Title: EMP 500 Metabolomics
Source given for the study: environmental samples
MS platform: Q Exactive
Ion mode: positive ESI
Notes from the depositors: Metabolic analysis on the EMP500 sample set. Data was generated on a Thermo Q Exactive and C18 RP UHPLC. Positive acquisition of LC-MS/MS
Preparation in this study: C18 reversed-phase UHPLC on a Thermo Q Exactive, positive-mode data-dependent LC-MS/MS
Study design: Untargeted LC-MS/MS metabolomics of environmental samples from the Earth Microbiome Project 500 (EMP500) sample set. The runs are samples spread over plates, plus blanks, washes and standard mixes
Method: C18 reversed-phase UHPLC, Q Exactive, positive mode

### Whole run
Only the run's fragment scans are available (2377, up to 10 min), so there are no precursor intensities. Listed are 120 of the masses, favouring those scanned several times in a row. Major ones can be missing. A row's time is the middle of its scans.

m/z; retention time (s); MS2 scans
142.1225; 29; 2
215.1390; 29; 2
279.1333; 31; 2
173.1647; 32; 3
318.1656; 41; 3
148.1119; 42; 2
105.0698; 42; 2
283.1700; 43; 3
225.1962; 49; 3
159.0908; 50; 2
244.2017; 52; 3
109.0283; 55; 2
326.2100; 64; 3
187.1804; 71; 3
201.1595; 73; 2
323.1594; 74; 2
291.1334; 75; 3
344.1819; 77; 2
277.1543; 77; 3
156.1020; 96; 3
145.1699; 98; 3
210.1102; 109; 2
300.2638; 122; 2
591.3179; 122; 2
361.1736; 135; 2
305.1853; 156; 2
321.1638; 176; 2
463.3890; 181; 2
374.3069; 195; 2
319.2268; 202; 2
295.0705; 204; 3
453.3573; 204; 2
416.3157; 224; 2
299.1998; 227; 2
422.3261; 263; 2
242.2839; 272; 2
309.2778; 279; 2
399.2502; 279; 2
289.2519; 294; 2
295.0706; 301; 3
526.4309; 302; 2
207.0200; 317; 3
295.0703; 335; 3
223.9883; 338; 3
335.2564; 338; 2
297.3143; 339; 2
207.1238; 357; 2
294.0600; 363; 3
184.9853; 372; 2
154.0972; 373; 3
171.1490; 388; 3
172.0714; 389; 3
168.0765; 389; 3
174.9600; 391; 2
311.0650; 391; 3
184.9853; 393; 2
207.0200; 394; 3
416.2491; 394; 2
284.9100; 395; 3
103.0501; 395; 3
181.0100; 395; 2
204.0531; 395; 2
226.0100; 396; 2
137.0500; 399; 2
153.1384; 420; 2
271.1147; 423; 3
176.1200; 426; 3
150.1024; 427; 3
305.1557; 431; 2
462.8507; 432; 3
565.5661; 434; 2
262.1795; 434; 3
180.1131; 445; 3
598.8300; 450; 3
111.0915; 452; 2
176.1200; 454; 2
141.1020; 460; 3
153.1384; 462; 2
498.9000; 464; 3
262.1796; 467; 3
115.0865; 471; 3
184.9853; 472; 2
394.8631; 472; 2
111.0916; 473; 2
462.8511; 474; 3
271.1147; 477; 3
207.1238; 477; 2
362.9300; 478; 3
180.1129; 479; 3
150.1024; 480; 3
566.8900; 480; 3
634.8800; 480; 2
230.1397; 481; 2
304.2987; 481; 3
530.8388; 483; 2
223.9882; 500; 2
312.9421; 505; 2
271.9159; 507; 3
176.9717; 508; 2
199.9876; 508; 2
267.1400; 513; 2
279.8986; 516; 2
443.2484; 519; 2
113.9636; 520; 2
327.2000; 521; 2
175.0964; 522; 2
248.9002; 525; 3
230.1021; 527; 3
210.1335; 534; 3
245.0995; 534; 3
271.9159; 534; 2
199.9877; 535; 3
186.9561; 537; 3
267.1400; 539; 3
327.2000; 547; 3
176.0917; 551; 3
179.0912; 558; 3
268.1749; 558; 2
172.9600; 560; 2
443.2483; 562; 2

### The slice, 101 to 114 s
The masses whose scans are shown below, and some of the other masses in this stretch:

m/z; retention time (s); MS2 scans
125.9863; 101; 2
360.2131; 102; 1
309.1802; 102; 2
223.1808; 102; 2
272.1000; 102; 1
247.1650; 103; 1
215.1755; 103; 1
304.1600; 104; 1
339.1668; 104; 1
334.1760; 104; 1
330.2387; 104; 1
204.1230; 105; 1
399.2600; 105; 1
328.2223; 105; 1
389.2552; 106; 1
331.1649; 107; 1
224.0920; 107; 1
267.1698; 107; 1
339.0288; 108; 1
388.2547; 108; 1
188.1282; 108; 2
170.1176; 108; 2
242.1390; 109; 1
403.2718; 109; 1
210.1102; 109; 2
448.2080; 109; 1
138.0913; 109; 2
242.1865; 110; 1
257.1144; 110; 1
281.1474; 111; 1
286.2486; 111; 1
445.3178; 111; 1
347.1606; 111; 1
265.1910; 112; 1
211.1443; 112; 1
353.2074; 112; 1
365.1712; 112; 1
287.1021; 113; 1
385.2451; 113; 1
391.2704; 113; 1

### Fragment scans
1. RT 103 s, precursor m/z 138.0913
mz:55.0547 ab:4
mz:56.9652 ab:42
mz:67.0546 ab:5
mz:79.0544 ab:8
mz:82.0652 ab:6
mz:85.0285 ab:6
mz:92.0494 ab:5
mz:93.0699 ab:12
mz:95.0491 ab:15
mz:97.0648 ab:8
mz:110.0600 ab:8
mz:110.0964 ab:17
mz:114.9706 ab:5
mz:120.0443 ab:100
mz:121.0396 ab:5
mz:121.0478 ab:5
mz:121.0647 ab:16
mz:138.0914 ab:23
Composition C8H12NO+; not identified further. Some main peaks are unassigned, so the spectrum may be mixed.

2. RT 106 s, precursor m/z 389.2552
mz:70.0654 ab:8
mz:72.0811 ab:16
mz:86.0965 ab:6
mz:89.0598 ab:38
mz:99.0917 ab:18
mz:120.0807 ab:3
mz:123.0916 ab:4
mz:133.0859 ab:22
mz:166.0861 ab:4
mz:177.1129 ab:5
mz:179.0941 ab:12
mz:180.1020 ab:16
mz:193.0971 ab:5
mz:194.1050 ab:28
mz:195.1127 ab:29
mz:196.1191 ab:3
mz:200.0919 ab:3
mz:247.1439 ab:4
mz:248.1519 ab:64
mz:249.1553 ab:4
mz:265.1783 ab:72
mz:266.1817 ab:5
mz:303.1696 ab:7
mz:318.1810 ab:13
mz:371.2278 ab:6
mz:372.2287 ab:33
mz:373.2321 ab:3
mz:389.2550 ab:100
Losses from the precursor: NH3 to 372.2287. Small ions: 133.0859 C6H13O3+, 123.0916 C7H11N2+, 99.0917 C5H11N2+, 89.0598 C4H9O2+, 86.0965 C5H12N+, 72.0811 C4H10N+, 70.0654 C4H8N+.

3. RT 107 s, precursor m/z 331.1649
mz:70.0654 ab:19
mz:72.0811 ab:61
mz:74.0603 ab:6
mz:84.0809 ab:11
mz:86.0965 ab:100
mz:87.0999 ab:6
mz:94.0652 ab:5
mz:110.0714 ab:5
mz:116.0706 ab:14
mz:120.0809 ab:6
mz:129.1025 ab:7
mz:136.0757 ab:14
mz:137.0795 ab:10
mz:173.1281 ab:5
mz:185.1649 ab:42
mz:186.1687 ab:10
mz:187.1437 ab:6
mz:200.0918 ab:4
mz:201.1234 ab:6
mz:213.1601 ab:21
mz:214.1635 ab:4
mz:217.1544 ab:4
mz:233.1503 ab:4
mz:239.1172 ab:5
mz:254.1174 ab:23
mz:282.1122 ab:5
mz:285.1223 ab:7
Candidate ion formulas, none certain: C18H23N2O4+, score 0.62. If right, neutral C18H22N2O4, [M+H]+. Assuming C18H23N2O4+: fragment formulas: 285.1223 C16H17N2O3+, 282.1122 C17H16NO3+, 254.1174 C16H16NO2+, 239.1172 C15H15N2O+, 201.1234 C9H17N2O3+, 200.0918 C9H14NO4+, 173.1281 C8H17N2O2+, 136.0757 C8H10NO+, 129.1025 C6H13N2O+, 120.0809 C8H10N+, 116.0706 C5H10NO2+, 94.0652 C6H8N+, 86.0965 C5H12N+, 84.0809 C5H10N+, 74.0603 C3H8NO+, 72.0811 C4H10N+, 70.0654 C4H8N+.

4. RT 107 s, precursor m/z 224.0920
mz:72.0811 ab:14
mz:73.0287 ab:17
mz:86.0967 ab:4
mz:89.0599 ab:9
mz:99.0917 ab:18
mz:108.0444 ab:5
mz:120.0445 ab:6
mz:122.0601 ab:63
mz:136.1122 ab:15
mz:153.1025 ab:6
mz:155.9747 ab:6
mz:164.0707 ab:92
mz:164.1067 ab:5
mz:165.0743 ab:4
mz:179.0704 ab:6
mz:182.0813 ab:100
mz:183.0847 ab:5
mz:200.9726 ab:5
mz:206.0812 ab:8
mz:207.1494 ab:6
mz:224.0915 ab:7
C11H14NO4+; most likely C11H13NO4 as [M+H]+. No structure assigned. (p = 0.94). Likely class: Phenylpropanoic acids.
Peak assignments: 72.0811 C4H10N+ | 73.0287 C3H5O2+ | 89.0599 C4H9O2+ | 108.0444 C6H6NO+ | 120.0445 C7H6NO+ | 122.0601 C7H8NO+ | 136.1122 C9H14N+ (loss of C2O4) | 164.0707 C9H10NO2+ (loss of C2H4O2) | 179.0704 C10H11O3+ (loss of CH3NO) | 182.0813 C9H12NO3+ (loss of C2H2O) | 206.0812 C11H12NO3+ (loss of H2O) | 224.0915 precursor
Possible structures for C11H13NO4 [M+H]+ (probability): 3-(3-acetamido-4-hydroxyphenyl)propanoic acid, CC(=O)Nc1cc(CCC(=O)O)ccc1O 0.26 | not listed 0.74

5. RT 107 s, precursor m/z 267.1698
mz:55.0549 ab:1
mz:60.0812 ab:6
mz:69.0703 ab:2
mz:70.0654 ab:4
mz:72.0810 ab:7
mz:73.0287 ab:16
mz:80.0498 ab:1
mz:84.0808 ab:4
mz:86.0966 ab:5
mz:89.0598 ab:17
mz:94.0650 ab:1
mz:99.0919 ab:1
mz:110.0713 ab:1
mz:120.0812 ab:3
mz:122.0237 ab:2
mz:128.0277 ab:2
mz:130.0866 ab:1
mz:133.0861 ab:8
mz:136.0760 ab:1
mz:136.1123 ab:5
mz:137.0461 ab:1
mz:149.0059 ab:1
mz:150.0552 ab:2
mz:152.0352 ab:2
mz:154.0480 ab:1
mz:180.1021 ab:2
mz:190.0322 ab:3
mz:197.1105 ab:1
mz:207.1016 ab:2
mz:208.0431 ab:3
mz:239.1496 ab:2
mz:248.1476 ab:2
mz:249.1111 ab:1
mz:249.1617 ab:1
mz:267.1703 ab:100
Tentative composition C14H23N2O3+. (p = 0.78).
Peak assignments: 55.0549 C4H7+ | 60.0812 C3H10N+ | 69.0703 C5H9+ | 70.0654 C4H8N+ | 72.0810 C4H10N+ | 73.0287 C3H5O2+ | 80.0498 C5H6N+ | 84.0808 C5H10N+ | 86.0966 C5H12N+ | 94.0650 C6H8N+ | 99.0919 C5H11N2+ | 120.0812 C8H10N+ | 122.0237 C6H4NO2+ | 130.0866 C6H12NO2+ | 136.0760 C8H10NO+ | 136.1123 C9H14N+ | 150.0552 C8H8NO2+ | 152.0352 C7H6NO3+ | 180.1021 C10H14NO2+ (loss of C4H9NO) | 207.1016 C12H15O3+ (loss of C2H8N2) | 267.1703 precursor

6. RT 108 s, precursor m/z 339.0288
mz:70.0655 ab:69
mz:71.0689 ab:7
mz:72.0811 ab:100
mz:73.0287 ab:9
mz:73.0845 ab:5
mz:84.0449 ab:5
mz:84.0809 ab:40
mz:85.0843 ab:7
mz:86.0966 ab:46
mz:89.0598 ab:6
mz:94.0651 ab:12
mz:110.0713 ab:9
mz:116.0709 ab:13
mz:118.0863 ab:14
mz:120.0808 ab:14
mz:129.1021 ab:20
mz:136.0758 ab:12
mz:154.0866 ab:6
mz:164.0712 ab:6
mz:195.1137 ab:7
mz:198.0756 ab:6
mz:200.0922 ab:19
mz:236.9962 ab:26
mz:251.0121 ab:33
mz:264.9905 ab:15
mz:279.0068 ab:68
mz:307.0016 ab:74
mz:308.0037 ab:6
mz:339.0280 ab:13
Small ions: 136.0758 C8H10NO+, 120.0808 C8H10N+, 118.0863 C5H12NO2+, 116.0709 C5H10NO2+, 110.0713 C5H8N3+, 94.0651 C6H8N+, 89.0598 C4H9O2+, 86.0966 C5H12N+, 84.0809 C5H10N+, 73.0287 C3H5O2+, 72.0811 C4H10N+, 70.0655 C4H8N+.

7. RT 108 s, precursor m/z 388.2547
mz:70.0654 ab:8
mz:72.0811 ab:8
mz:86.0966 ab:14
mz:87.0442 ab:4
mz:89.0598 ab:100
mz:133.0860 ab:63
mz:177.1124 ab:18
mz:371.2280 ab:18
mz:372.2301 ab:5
Likely Octaethylene glycol, OCCOCCOCCOCCOCCOCCOCCOCCO (C16H34O9, [M+NH4]+). (p = 0.88). Likely class: Organooxygen compounds.
Peak assignments: 87.0442 C4H7O2+ | 89.0598 C4H9O2+ | 133.0860 C6H13O3+ | 177.1124 C8H17O4+ | 371.2280 C16H35O9+ (loss of NH3)
Possible structures for C16H34O9 [M+NH4]+ (probability): Octaethylene glycol, OCCOCCOCCOCCOCCOCCOCCOCCO 0.88 | not listed 0.12

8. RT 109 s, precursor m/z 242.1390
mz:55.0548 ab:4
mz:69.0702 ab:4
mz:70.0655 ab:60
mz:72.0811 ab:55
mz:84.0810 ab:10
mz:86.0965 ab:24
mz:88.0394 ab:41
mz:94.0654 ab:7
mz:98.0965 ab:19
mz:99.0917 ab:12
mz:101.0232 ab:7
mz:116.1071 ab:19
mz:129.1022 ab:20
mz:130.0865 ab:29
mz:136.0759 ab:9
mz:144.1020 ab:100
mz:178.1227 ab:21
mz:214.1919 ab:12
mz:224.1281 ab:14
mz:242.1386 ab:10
C12H20NO4+; most likely C12H19NO4 as [M+H]+. No structure assigned. (p = 0.70).
Peak assignments: 55.0548 C4H7+ | 69.0702 C5H9+ | 70.0655 C4H8N+ | 72.0811 C4H10N+ | 84.0810 C5H10N+ | 86.0965 C5H12N+ | 88.0394 C3H6NO2+ | 94.0654 C6H8N+ | 98.0965 C6H12N+ | 101.0232 C4H5O3+ | 116.1071 C6H14NO+ | 130.0865 C6H12NO2+ | 136.0759 C8H10NO+ | 144.1020 C7H14NO2+ (loss of C5H6O2) | 178.1227 C11H16NO+ (loss of CH2O2 + H2O) | 224.1281 C12H18NO3+ (loss of H2O) | 242.1386 precursor

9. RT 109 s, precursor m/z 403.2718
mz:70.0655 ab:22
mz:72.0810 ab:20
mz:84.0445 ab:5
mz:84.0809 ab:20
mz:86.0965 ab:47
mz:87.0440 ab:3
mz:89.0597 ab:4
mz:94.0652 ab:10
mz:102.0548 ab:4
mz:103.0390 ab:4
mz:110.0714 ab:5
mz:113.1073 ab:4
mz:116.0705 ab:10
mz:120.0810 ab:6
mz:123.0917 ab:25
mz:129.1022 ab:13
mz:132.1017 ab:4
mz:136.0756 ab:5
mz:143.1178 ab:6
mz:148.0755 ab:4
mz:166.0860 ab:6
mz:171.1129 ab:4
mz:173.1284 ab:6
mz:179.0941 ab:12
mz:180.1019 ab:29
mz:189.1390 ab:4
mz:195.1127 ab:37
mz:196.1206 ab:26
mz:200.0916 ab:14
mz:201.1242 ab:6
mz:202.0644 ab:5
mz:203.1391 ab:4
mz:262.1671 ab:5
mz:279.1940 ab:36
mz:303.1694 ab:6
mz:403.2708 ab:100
Candidate ion formulas, none certain: C22H35N4O3+, score 0.34. Small ions: 171.1129 C8H15N2O2+, 129.1022 C6H13N2O+, 123.0917 C7H11N2+, 120.0810 C8H10N+, 116.0705 C5H10NO2+, 113.1073 C6H13N2+, 103.0390 C4H7O3+, 102.0548 C4H8NO2+, 94.0652 C6H8N+, 89.0597 C4H9O2+, 87.0440 C4H7O2+, 86.0965 C5H12N+, 84.0809 C5H10N+, 84.0445 C4H6NO+, 72.0810 C4H10N+, 70.0655 C4H8N+.

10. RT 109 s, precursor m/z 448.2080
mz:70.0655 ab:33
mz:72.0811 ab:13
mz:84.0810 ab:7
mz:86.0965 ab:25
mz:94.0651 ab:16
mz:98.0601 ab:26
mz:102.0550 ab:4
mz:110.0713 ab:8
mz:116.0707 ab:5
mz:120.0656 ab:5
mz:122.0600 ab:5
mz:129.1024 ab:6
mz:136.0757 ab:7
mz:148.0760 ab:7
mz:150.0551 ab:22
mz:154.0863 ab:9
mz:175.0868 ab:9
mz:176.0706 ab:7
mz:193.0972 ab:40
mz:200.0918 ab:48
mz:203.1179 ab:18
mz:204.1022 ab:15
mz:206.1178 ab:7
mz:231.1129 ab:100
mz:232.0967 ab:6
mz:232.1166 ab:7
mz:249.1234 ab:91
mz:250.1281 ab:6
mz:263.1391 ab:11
Candidate ion formulas, none certain: C22H30N3O7+, score 0.32. Small ions: 154.0863 C8H12NO2+, 136.0757 C8H10NO+, 129.1024 C6H13N2O+, 116.0707 C5H10NO2+, 110.0713 C5H8N3+, 98.0601 C5H8NO+, 94.0651 C6H8N+, 86.0965 C5H12N+, 84.0810 C5H10N+, 72.0811 C4H10N+, 70.0655 C4H8N+.

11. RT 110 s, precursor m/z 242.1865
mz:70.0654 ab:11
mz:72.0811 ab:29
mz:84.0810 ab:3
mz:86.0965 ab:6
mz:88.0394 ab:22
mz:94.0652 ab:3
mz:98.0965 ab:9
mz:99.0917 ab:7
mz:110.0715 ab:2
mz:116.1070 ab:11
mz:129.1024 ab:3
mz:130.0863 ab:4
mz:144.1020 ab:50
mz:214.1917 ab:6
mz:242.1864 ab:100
Tentative composition C12H24N3O2+. This scan alone may not settle the call. (p = 0.81).
Peak assignments: 70.0654 C4H8N+ | 72.0811 C4H10N+ | 84.0810 C5H10N+ | 86.0965 C5H12N+ | 88.0394 C3H6NO2+ | 94.0652 C6H8N+ | 98.0965 C6H12N+ | 99.0917 C5H11N2+ | 110.0715 C5H8N3+ | 116.1070 C6H14NO+ | 129.1024 C6H13N2O+ | 130.0863 C6H12NO2+ | 144.1020 C7H14NO2+ (loss of C5H10N2) | 214.1917 C11H24N3O+ (loss of CO) | 242.1864 precursor
Possible structures (probability): isoleucyl-lysine, CCC(C)C(N)C(=O)NC(CCCCN)C(=O)O as [M+H-H2O]+ 0.07 | 3-(4-aminobutyl)-6-(2-methylpropyl)piperazine-2,5-dione, CC(C)CC1NC(=O)C(CCCCN)NC1=O as [M+H]+ 0.05 | not listed 0.88

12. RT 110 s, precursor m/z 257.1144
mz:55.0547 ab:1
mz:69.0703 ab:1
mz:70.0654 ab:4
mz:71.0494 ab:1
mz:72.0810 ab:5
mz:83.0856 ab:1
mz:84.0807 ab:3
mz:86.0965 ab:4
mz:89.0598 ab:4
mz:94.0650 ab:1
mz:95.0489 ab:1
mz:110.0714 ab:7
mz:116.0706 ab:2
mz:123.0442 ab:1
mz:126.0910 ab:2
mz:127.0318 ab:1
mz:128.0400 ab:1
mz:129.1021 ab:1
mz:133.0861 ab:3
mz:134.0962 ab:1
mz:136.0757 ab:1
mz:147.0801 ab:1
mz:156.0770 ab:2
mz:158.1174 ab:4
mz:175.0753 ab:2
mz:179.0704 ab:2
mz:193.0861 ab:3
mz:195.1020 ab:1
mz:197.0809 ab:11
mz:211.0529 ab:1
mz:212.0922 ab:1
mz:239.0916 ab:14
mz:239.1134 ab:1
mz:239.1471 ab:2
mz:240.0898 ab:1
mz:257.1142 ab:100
Small ions: 136.0757 C8H10NO+, 134.0962 C9H12N+, 133.0861 C6H13O3+, 123.0442 C7H7O2+, 116.0706 C5H10NO2+, 94.0650 C6H8N+, 89.0598 C4H9O2+, 86.0965 C5H12N+, 84.0807 C5H10N+, 83.0856 C6H11+, 72.0810 C4H10N+, 71.0494 C4H7O+, 70.0654 C4H8N+, 69.0703 C5H9+, 55.0547 C4H7+.

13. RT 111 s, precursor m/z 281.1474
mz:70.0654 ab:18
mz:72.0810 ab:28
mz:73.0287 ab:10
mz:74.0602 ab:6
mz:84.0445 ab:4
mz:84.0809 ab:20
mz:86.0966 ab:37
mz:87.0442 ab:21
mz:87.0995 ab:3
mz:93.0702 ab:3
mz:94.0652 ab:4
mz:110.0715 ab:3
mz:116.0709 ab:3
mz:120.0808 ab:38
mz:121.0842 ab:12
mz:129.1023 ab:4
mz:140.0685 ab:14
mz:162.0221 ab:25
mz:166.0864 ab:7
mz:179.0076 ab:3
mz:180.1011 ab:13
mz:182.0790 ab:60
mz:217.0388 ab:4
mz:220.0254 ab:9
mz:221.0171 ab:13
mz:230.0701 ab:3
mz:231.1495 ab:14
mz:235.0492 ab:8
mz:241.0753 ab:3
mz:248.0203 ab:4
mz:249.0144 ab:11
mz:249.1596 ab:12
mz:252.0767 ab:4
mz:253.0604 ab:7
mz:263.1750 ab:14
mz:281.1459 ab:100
Tentative composition C12H22N2NaO4+. (p = 0.55). Likely class: Carboxylic acids and derivatives.
Peak assignments: 70.0654 C4H8N+ | 72.0810 C4H10N+ | 73.0287 C3H5O2+ | 74.0602 C3H8NO+ | 84.0445 C4H6NO+ | 84.0809 C5H10N+ | 86.0966 C5H12N+ | 87.0442 C4H7O2+ | 93.0702 C7H9+ | 94.0652 C6H8N+ | 116.0709 C5H10NO2+ | 120.0808 C8H10N+ | 129.1023 C6H13N2O+ | 140.0685 C5H11NNaO2+ | 166.0864 C9H12NO2+ | 180.1011 C10H14NO2+ | 182.0790 C7H13NNaO3+ (loss of C5H9NO) | 281.1459 precursor

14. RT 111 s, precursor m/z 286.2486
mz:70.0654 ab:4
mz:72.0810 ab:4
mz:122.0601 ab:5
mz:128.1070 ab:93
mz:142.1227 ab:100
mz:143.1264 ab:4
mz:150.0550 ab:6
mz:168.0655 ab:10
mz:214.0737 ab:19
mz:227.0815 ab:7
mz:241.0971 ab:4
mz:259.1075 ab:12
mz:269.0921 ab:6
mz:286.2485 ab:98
C15H32N3O2+; most likely C15H31N3O2 as [M+H]+. No structure assigned. (p = 0.91).
Peak assignments: 70.0654 C4H8N+ | 72.0810 C4H10N+ | 122.0601 C7H8NO+ | 128.1070 C7H14NO+ | 142.1227 C8H16NO+ | 286.2485 precursor

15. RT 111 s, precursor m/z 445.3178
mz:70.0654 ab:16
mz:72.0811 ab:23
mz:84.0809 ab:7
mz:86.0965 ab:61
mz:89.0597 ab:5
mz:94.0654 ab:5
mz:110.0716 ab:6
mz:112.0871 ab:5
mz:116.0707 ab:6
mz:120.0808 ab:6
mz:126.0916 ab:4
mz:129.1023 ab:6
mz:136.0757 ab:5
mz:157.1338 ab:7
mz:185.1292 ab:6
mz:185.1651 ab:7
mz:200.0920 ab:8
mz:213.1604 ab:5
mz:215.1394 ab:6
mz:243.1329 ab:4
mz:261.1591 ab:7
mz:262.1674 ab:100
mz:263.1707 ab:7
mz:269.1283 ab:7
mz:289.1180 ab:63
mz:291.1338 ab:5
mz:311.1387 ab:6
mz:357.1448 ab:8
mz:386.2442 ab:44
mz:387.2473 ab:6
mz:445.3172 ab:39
Losses from the precursor: C3H9N to 386.2442. Small ions: 157.1338 C8H17N2O+, 129.1023 C6H13N2O+, 120.0808 C8H10N+, 116.0707 C5H10NO2+, 86.0965 C5H12N+, 84.0809 C5H10N+, 72.0811 C4H10N+, 70.0654 C4H8N+.

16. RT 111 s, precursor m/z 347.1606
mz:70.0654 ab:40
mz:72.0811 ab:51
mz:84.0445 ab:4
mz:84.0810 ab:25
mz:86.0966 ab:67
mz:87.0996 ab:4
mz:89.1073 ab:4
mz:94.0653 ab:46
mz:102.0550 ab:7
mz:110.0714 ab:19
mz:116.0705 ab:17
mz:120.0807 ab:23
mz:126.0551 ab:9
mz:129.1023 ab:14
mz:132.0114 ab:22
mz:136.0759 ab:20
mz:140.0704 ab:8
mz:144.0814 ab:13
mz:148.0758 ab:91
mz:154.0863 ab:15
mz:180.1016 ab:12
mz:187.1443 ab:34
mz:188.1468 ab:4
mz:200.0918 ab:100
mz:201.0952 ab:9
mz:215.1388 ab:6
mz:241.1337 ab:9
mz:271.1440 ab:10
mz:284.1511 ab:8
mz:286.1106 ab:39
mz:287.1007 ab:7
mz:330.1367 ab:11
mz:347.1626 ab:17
Tentative composition C18H23N2O5+. Another ion of the same compound would help confirm this. (p = 0.61).
Peak assignments: 70.0654 C4H8N+ | 72.0811 C4H10N+ | 84.0445 C4H6NO+ | 84.0810 C5H10N+ | 86.0966 C5H12N+ | 89.1073 C4H13N2+ | 94.0653 C6H8N+ | 102.0550 C4H8NO2+ | 116.0705 C5H10NO2+ | 120.0807 C8H10N+ | 126.0551 C6H8NO2+ | 129.1023 C6H13N2O+ | 136.0759 C8H10NO+ | 140.0704 C7H10NO2+ | 144.0814 C10H10N+ | 148.0758 C9H10NO+ | 154.0863 C8H12NO2+ | 180.1016 C10H14NO2+ | 200.0918 C9H14NO4+ | 215.1388 C10H19N2O3+ | 241.1337 C15H17N2O+ | 271.1440 C16H19N2O2+ (loss of C2H4O3) | 347.1626 precursor

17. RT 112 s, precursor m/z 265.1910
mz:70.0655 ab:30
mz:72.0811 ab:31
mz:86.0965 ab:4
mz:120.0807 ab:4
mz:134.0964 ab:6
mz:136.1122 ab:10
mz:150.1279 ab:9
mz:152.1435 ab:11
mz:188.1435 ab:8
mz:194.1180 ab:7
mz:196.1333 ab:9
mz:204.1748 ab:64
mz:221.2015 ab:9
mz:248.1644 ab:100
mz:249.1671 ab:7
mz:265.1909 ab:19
Composition C15H25N2O2+; not identified further. (p = 0.99).
Peak assignments: 70.0655 C4H8N+ | 72.0811 C4H10N+ | 86.0965 C5H12N+ | 120.0807 C8H10N+ | 134.0964 C9H12N+ | 136.1122 C9H14N+ | 150.1279 C10H16N+ | 152.1435 C10H18N+ | 188.1435 C13H18N+ (loss of C2H7NO2) | 194.1180 C11H16NO2+ (loss of C4H9N) | 196.1333 C11H18NO2+ (loss of C4H7N) | 204.1748 C14H22N+ (loss of CH3NO2) | 221.2015 C14H25N2+ (loss of CO2) | 248.1644 C15H22NO2+ (loss of NH3) | 265.1909 precursor

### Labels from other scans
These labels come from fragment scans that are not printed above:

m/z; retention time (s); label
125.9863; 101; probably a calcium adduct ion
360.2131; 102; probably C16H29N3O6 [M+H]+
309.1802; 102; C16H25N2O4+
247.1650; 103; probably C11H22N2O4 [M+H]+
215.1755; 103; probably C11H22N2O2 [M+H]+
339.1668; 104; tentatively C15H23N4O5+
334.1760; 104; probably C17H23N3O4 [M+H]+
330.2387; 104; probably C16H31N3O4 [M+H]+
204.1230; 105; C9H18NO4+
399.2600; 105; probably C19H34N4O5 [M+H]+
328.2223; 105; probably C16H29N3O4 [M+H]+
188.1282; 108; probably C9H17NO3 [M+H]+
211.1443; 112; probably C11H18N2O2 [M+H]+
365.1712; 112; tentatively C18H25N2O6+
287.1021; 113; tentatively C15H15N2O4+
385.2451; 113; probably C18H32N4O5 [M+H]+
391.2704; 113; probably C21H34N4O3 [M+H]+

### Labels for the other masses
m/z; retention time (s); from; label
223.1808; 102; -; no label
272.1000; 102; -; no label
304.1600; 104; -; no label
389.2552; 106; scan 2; no label
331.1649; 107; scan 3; no label
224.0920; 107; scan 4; probably C11H13NO4 [M+H]+
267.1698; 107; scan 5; tentatively C14H23N2O3+
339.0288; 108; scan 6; no label
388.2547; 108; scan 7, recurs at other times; likely Octaethylene glycol, C16H34O9 [M+NH4]+, usually a lab contaminant (perhaps background, or a peak's tail)
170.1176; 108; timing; probably [M+H-H2O]+ of the molecule that gives 188.1282 (C9H17NO3)
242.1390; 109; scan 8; probably C12H19NO4 [M+H]+
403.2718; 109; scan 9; no label
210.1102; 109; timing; probably [M+Na]+ of the molecule that gives 188.1282 (C9H17NO3)
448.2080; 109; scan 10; no label
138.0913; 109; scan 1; probably C8H12NO+ (the spectrum may be mixed)
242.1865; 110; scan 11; tentatively C12H24N3O2+
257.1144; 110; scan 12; no label
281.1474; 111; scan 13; tentatively C12H22N2NaO4+
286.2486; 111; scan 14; probably C15H31N3O2 [M+H]+
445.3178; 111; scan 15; no label
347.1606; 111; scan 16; tentatively C18H23N2O5+
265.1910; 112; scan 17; C15H25N2O2+
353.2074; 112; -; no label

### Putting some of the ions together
- At 108 s, 3 masses probably come from one molecule, C9H17NO3: 188.1282 [M+H]+, 210.1102 [M+Na]+ and 170.1176 [M+H-H2O]+.